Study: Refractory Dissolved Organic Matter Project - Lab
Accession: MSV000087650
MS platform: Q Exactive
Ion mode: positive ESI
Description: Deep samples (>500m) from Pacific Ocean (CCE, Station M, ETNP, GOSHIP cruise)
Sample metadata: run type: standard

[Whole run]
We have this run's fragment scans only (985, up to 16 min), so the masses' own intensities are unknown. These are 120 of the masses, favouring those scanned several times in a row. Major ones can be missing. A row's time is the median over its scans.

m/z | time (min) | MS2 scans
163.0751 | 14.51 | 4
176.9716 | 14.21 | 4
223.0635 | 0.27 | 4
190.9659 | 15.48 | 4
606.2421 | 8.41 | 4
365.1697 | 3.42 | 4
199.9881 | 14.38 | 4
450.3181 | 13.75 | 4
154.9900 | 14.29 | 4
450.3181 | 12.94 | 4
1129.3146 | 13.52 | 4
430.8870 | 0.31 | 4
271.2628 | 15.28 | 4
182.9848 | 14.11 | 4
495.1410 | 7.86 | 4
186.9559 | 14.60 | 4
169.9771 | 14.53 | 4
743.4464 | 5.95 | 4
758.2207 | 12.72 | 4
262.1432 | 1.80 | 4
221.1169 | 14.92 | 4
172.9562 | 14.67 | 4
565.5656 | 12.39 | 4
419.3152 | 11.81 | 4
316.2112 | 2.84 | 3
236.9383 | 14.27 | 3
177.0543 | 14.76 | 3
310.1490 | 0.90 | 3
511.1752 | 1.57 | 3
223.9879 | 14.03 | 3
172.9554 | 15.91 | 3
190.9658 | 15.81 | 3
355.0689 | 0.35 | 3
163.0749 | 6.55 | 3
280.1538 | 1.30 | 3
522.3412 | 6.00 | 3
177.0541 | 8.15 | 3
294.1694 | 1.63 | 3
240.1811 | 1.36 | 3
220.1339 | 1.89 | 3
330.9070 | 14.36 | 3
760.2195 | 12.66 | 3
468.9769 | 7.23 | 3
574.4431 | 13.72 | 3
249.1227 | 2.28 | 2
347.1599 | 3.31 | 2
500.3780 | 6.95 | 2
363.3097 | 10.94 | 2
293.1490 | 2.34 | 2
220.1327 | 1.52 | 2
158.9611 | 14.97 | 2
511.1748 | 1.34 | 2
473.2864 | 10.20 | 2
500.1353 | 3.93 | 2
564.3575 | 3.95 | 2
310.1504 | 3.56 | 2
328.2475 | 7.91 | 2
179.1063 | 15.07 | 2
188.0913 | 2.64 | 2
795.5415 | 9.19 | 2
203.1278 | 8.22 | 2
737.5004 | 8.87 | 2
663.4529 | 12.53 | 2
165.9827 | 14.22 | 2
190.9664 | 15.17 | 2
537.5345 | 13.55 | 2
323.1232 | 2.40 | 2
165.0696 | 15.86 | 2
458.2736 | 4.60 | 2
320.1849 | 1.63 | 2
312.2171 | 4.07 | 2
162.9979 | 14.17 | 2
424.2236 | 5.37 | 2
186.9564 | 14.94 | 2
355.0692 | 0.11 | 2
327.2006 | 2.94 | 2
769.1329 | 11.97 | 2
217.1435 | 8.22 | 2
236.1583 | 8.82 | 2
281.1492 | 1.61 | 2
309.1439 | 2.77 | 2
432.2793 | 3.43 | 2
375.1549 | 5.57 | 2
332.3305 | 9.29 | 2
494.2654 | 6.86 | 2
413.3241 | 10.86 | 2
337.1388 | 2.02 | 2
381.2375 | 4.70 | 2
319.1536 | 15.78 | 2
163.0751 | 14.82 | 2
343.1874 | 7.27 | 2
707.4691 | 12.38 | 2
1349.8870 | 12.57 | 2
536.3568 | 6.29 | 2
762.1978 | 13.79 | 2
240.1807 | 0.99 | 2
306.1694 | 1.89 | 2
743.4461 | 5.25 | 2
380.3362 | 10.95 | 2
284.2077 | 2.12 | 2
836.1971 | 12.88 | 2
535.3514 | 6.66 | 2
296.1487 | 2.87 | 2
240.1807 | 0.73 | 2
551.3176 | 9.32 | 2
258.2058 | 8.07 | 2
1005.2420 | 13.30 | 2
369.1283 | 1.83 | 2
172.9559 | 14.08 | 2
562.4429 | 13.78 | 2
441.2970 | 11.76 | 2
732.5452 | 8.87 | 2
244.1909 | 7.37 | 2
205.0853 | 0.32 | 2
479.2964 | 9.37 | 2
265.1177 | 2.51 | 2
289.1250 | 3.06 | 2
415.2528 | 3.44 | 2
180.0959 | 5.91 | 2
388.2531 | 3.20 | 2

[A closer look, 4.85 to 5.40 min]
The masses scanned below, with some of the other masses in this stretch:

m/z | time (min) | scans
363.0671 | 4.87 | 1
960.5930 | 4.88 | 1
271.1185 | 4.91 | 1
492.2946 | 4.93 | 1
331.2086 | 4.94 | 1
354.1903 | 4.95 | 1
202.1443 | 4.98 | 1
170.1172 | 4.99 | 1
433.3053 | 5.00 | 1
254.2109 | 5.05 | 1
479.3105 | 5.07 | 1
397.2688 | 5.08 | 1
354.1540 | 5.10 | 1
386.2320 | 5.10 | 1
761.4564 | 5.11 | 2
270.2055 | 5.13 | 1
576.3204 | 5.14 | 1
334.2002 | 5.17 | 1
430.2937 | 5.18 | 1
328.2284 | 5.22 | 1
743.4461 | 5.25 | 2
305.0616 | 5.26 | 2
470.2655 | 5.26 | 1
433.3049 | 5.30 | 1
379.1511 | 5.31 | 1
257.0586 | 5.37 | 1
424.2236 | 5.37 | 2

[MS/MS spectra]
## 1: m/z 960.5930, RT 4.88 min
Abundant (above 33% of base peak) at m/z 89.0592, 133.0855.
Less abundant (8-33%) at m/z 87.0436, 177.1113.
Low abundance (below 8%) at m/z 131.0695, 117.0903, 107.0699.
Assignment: Likely OCCOCCOCCOCCOCCOCCOCCOCCOCCOCCOCCOCCOCCOCCOCCOCCOCCOCCOCCOCCOCCO (C42H86O22, [M+NH4]+). Likely class: Organooxygen compounds.
Possible structures for C42H86O22 [M+NH4]+ (probability):
- OCCOCCOCCOCCOCCOCCOCCOCCOCCOCCOCCOCCOCCOCCOCCOCCOCCOCCOCCOCCOCCO: 0.77
- not listed: 0.23
Peak formulas, by exact mass:
- 87.0436 = C4H7O2+
- 89.0592 = C4H9O2+ from *CCOCCO
- 107.0699 = C4H11O3+ from *OCCOCCO
- 117.0903 = C6H13O2+
- 131.0695 = C6H11O3+
- 133.0855 = C6H13O3+ from *CCOCCOCCO
- 177.1113 = C8H17O4+ from *CCOCCOCCOCCO

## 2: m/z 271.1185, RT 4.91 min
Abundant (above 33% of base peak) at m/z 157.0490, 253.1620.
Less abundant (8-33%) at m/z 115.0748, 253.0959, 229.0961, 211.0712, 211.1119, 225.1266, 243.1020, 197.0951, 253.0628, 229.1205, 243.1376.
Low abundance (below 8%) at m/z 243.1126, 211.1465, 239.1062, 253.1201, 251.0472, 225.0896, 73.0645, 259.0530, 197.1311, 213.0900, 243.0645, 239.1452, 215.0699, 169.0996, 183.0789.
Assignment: By mass alone: 157.0490 C7H9O4+, 115.0748 C6H11O2+, 73.0645 C4H9O+. No confident formula. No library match.

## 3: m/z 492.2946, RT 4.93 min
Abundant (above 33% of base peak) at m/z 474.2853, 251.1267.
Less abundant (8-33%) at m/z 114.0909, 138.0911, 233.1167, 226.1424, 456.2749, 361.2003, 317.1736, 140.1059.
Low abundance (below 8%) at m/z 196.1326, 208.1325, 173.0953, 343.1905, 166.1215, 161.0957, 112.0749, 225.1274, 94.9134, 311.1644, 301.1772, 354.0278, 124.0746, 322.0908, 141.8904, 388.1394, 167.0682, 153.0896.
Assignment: Composition C27H42NO7+; not identified further.
Peak formulas, by exact mass:
- 112.0749 = C6H10NO+
- 114.0909 = C6H12NO+
- 124.0746 = C7H10NO+
- 138.0911 = C8H12NO+
- 140.1059 = C8H14NO+
- 153.0896 = C9H13O2+
- 161.0957 = C11H13O+
- 166.1215 = C10H16NO+
- 173.0953 = C12H13O+
- 196.1326 = C11H18NO2+
- 208.1325 = C12H18NO2+
- 225.1274 = C16H17O+
- 226.1424 = C12H20NO3+
- 233.1167 = C14H17O3+
- 251.1267 = C14H19O4+
- 317.1736 = C19H25O4+
- 322.0908 = C15H16NO7+
- 361.2003 = C21H29O5+

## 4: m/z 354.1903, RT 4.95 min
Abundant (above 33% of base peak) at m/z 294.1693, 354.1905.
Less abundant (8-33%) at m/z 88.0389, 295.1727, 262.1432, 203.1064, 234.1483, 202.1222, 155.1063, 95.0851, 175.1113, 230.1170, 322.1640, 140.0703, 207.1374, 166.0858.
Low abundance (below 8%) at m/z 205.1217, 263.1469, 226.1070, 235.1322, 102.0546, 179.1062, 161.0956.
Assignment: C18H28NO6+; most likely C18H27NO6 as [M+H]+. No structure assigned.
Possible structures for C18H27NO6 [M+H]+ (probability):
- COC(=O)CC1C(C(C)=CC=CC(C)C(=O)OC)CNC1C(=O)OC (in silico): 0.14
- not listed: 0.86
Peak formulas, by exact mass:
- 88.0389 = C3H6NO2+
- 95.0851 = C7H11+
- 102.0546 = C4H8NO2+
- 140.0703 = C7H10NO2+
- 155.1063 = C9H15O2+
- 161.0956 = C11H13O+
- 166.0858 = C9H12NO2+
- 175.1113 = C12H15O+
- 179.1062 = C11H15O2+
- 202.1222 = C13H16NO+
- 203.1064 = C13H15O2+
- 205.1217 = C13H17O2+
- 207.1374 = C13H19O2+
- 226.1070 = C11H16NO4+
- 234.1483 = C14H20NO2+
- 235.1322 = C14H19O3+
- 262.1432 = C15H20NO3+
- 294.1693 = C16H24NO4+
- 322.1640 = C17H24NO5+
- 354.1905 = C18H28NO6+ precursor

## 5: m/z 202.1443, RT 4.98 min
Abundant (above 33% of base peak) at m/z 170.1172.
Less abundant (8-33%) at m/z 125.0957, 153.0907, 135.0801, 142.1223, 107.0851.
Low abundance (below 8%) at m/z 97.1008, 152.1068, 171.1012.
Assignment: Mass differences fit CH4O to 170.1172, C2H4O2 to 142.1223. By mass alone: 170.1172 C9H16NO2+, 142.1223 C8H16NO+, 125.0957 C8H13O+, 97.1008 C7H13+. No confident formula. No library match.

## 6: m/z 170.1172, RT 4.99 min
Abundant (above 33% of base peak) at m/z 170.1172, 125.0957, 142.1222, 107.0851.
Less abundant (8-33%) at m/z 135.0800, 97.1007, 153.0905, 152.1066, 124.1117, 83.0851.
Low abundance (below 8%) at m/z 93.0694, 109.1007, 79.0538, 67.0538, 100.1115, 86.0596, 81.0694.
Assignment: Composition C9H16NO2+; not identified further.
Peak formulas, by exact mass:
- 67.0538 = C5H7+
- 79.0538 = C6H7+
- 81.0694 = C6H9+
- 83.0851 = C6H11+
- 86.0596 = C4H8NO+
- 93.0694 = C7H9+
- 97.1007 = C7H13+
- 100.1115 = C6H14N+
- 107.0851 = C8H11+
- 109.1007 = C8H13+
- 124.1117 = C8H14N+
- 125.0957 = C8H13O+
- 135.0800 = C9H11O+
- 142.1222 = C8H16NO+
- 152.1066 = C9H14NO+
- 153.0905 = C9H13O2+
- 170.1172 = C9H16NO2+ precursor

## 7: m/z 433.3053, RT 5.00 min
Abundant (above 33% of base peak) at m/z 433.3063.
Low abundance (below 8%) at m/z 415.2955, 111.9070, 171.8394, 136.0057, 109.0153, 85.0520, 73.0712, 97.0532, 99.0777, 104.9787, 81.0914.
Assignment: Composition C25H41N2O4+; not identified further. A better scan would help confirm this.

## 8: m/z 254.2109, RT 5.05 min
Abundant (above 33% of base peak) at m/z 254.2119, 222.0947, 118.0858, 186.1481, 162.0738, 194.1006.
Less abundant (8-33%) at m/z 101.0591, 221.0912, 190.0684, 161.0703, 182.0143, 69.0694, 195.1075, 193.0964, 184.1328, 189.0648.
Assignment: Best ion formula, uncertain: C15H28NO2+.

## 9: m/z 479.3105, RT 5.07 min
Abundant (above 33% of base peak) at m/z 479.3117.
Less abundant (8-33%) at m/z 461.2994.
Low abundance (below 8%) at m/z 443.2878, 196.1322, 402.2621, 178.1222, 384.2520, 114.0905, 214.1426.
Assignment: Composition C26H43N2O6+; not identified further.
Peak formulas, by exact mass:
- 114.0905 = C6H12NO+
- 178.1222 = C11H16NO+
- 196.1322 = C11H18NO2+
- 214.1426 = C11H20NO3+
- 384.2520 = C24H34NO3+
- 402.2621 = C24H36NO4+
- 443.2878 = C26H39N2O4+
- 461.2994 = C26H41N2O5+
- 479.3117 = C26H43N2O6+ precursor

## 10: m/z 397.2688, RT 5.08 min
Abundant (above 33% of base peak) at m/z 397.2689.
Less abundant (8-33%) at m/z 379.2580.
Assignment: Composition C21H37N2O5+; not identified further.
Peak formulas, by exact mass:
- 379.2580 = C21H35N2O4+
- 397.2689 = C21H37N2O5+ precursor

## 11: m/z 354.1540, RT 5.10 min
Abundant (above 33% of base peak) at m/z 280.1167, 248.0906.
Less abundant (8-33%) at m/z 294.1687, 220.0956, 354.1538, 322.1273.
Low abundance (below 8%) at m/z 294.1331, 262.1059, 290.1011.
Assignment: Composition C17H24NO7+; not identified further.
Peak formulas, by exact mass:
- 220.0956 = C12H14NO3+
- 248.0906 = C13H14NO4+
- 262.1059 = C14H16NO4+
- 280.1167 = C14H18NO5+
- 290.1011 = C15H16NO5+
- 294.1331 = C15H20NO5+
- 322.1273 = C16H20NO6+
- 354.1538 = C17H24NO7+ precursor

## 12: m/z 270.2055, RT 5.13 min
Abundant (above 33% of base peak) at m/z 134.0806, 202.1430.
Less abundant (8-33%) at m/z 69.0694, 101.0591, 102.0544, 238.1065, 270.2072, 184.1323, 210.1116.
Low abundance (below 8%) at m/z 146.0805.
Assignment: Composition C15H28NO3+; not identified further.
Peak formulas, by exact mass:
- 69.0694 = C5H9+
- 101.0591 = C5H9O2+
- 102.0544 = C4H8NO2+
- 134.0806 = C5H12NO3+
- 146.0805 = C6H12NO3+
- 184.1323 = C10H18NO2+
- 202.1430 = C10H20NO3+
- 270.2072 = C15H28NO3+ precursor

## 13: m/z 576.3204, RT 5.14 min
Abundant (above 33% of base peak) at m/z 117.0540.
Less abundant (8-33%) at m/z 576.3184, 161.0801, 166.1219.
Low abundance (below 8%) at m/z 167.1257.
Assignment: Tentatively COC(=O)COCCOCCOCCOCCOCCOCCOCCOCCOCCOCC(=O)OC (C24H46O14, [M+NH4]+). Likely class: Carboxylic acids and derivatives.
Possible structures for C24H46O14 [M+NH4]+ (probability):
- COC(=O)COCCOCCOCCOCCOCCOCCOCCOCCOCCOCC(=O)OC: 0.56
- O=C(O)CCOCCOCCOCCOCCOCCOCCOCCOCCOCCOCCC(=O)O: 0.08
- not listed: 0.36
Peak formulas, by exact mass:
- 117.0540 = C5H9O3+
- 161.0801 = C7H13O4+
- 166.1219 = C10H16NO+
- 576.3184 = C24H50NO14+ precursor

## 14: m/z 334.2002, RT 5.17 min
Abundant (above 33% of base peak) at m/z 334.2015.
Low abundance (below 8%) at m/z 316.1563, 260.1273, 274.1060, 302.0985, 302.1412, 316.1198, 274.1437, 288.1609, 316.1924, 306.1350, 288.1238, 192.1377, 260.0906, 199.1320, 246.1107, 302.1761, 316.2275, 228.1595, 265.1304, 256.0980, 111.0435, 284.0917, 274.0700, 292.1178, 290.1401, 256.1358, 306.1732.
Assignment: Best ion formula, uncertain: C19H28NO4+. A better scan would help confirm this.

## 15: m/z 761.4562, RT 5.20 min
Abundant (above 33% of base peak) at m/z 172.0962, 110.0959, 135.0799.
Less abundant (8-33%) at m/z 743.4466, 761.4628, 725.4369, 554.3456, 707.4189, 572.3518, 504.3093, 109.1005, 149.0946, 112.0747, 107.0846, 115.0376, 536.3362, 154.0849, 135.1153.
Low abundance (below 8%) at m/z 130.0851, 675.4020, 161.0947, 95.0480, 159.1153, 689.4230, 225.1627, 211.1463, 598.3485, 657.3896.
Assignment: By mass alone: 172.0962 C8H14NO3+, 135.0799 C9H11O+, 110.0959 C7H12N+, 109.1005 C8H13+, 107.0846 C8H11+. No confident formula. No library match.

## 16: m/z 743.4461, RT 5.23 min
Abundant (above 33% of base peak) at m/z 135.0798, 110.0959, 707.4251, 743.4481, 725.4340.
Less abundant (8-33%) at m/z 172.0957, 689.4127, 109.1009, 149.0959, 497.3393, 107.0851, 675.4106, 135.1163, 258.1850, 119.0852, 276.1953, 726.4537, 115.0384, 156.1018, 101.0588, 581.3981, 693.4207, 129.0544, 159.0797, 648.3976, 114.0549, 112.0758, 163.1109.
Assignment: Mass differences fit H2O to 725.4340, 2 H2O to 707.4251, 3 H2O to 689.4127. Candidate ion formulas, none certain: C41H63N2O10+, score 0.79. If right, neutral C41H62N2O10, [M+H]+. If C41H63N2O10+: fragments: 725.4340 C41H61N2O9+, 707.4251 C41H59N2O8+, 689.4127 C41H57N2O7+, 276.1953 C17H26NO2+, 258.1850 C17H24NO+, 172.0957 C8H14NO3+, 163.1109 C11H15O+, 159.0797 C11H11O+, 156.1018 C8H14NO2+, 149.0959 C10H13O+, 135.1163 C10H15+, 135.0798 C9H11O+, 129.0544 C6H9O3+, 119.0852 C9H11+, 115.0384 C5H7O3+, 114.0549 C5H8NO2+, 112.0758 C6H10NO+, 110.0959 C7H12N+, 109.1009 C8H13+, 107.0851 C8H11+, 101.0588 C5H9O2+. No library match.

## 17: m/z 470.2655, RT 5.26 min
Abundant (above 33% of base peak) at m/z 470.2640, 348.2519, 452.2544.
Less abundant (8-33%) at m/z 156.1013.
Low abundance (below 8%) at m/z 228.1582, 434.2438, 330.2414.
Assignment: Mass differences fit H2O to 452.2544. Candidate ion formulas, none certain: C24H41NO6P+, score 0.89. If right, neutral C24H40NO6P, [M+H]+. If C24H41NO6P+: assigned product ions: 452.2544 C24H39NO5P+, 434.2438 C24H37NO4P+, 348.2519 C21H34NO3+, 330.2414 C21H32NO2+, 228.1582 C12H22NO3+, 156.1013 C8H14NO2+. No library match.

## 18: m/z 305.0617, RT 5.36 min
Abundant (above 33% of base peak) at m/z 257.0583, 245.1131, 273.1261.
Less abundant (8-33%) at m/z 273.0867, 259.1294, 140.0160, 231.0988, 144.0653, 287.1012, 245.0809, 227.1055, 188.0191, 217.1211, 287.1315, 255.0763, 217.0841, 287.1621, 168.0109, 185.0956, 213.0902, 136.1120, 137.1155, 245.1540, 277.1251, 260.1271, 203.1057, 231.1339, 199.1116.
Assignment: Mass differences fit CH4S to 257.0583. By mass alone: 144.0653 C6H10NO3+. No confident formula. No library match.

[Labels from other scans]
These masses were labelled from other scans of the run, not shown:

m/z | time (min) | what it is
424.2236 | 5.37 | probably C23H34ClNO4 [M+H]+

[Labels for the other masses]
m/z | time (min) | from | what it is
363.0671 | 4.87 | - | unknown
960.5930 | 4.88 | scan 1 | likely OCCOCCOCCOCCOCCOCCOCCOCCOCCOCCOCCOCCOCCOCCOCCOCCOCCOCCOCCOCCOCCO, C42H86O22 [M+NH4]+, usually a lab contaminant
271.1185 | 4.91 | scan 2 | unknown
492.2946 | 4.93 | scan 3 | C27H42NO7+
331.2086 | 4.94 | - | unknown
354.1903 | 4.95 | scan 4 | probably C18H27NO6 [M+H]+
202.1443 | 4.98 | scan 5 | unknown
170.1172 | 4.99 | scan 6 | C9H16NO2+
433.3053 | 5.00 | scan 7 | probably C25H41N2O4+
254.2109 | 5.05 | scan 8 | tentatively C15H28NO2+
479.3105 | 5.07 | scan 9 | C26H43N2O6+
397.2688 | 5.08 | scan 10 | C21H37N2O5+
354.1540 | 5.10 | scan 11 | C17H24NO7+
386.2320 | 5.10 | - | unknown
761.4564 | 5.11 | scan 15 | unknown
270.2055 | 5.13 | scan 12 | C15H28NO3+
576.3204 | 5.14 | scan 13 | tentatively COC(=O)COCCOCCOCCOCCOCCOCCOCCOCCOCCOCC(=O)OC, C24H46O14 [M+NH4]+, usually a lab contaminant
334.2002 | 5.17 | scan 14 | tentatively C19H28NO4+
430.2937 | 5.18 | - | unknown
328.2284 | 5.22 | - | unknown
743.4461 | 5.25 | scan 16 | unknown
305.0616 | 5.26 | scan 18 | unknown
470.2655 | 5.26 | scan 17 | unknown
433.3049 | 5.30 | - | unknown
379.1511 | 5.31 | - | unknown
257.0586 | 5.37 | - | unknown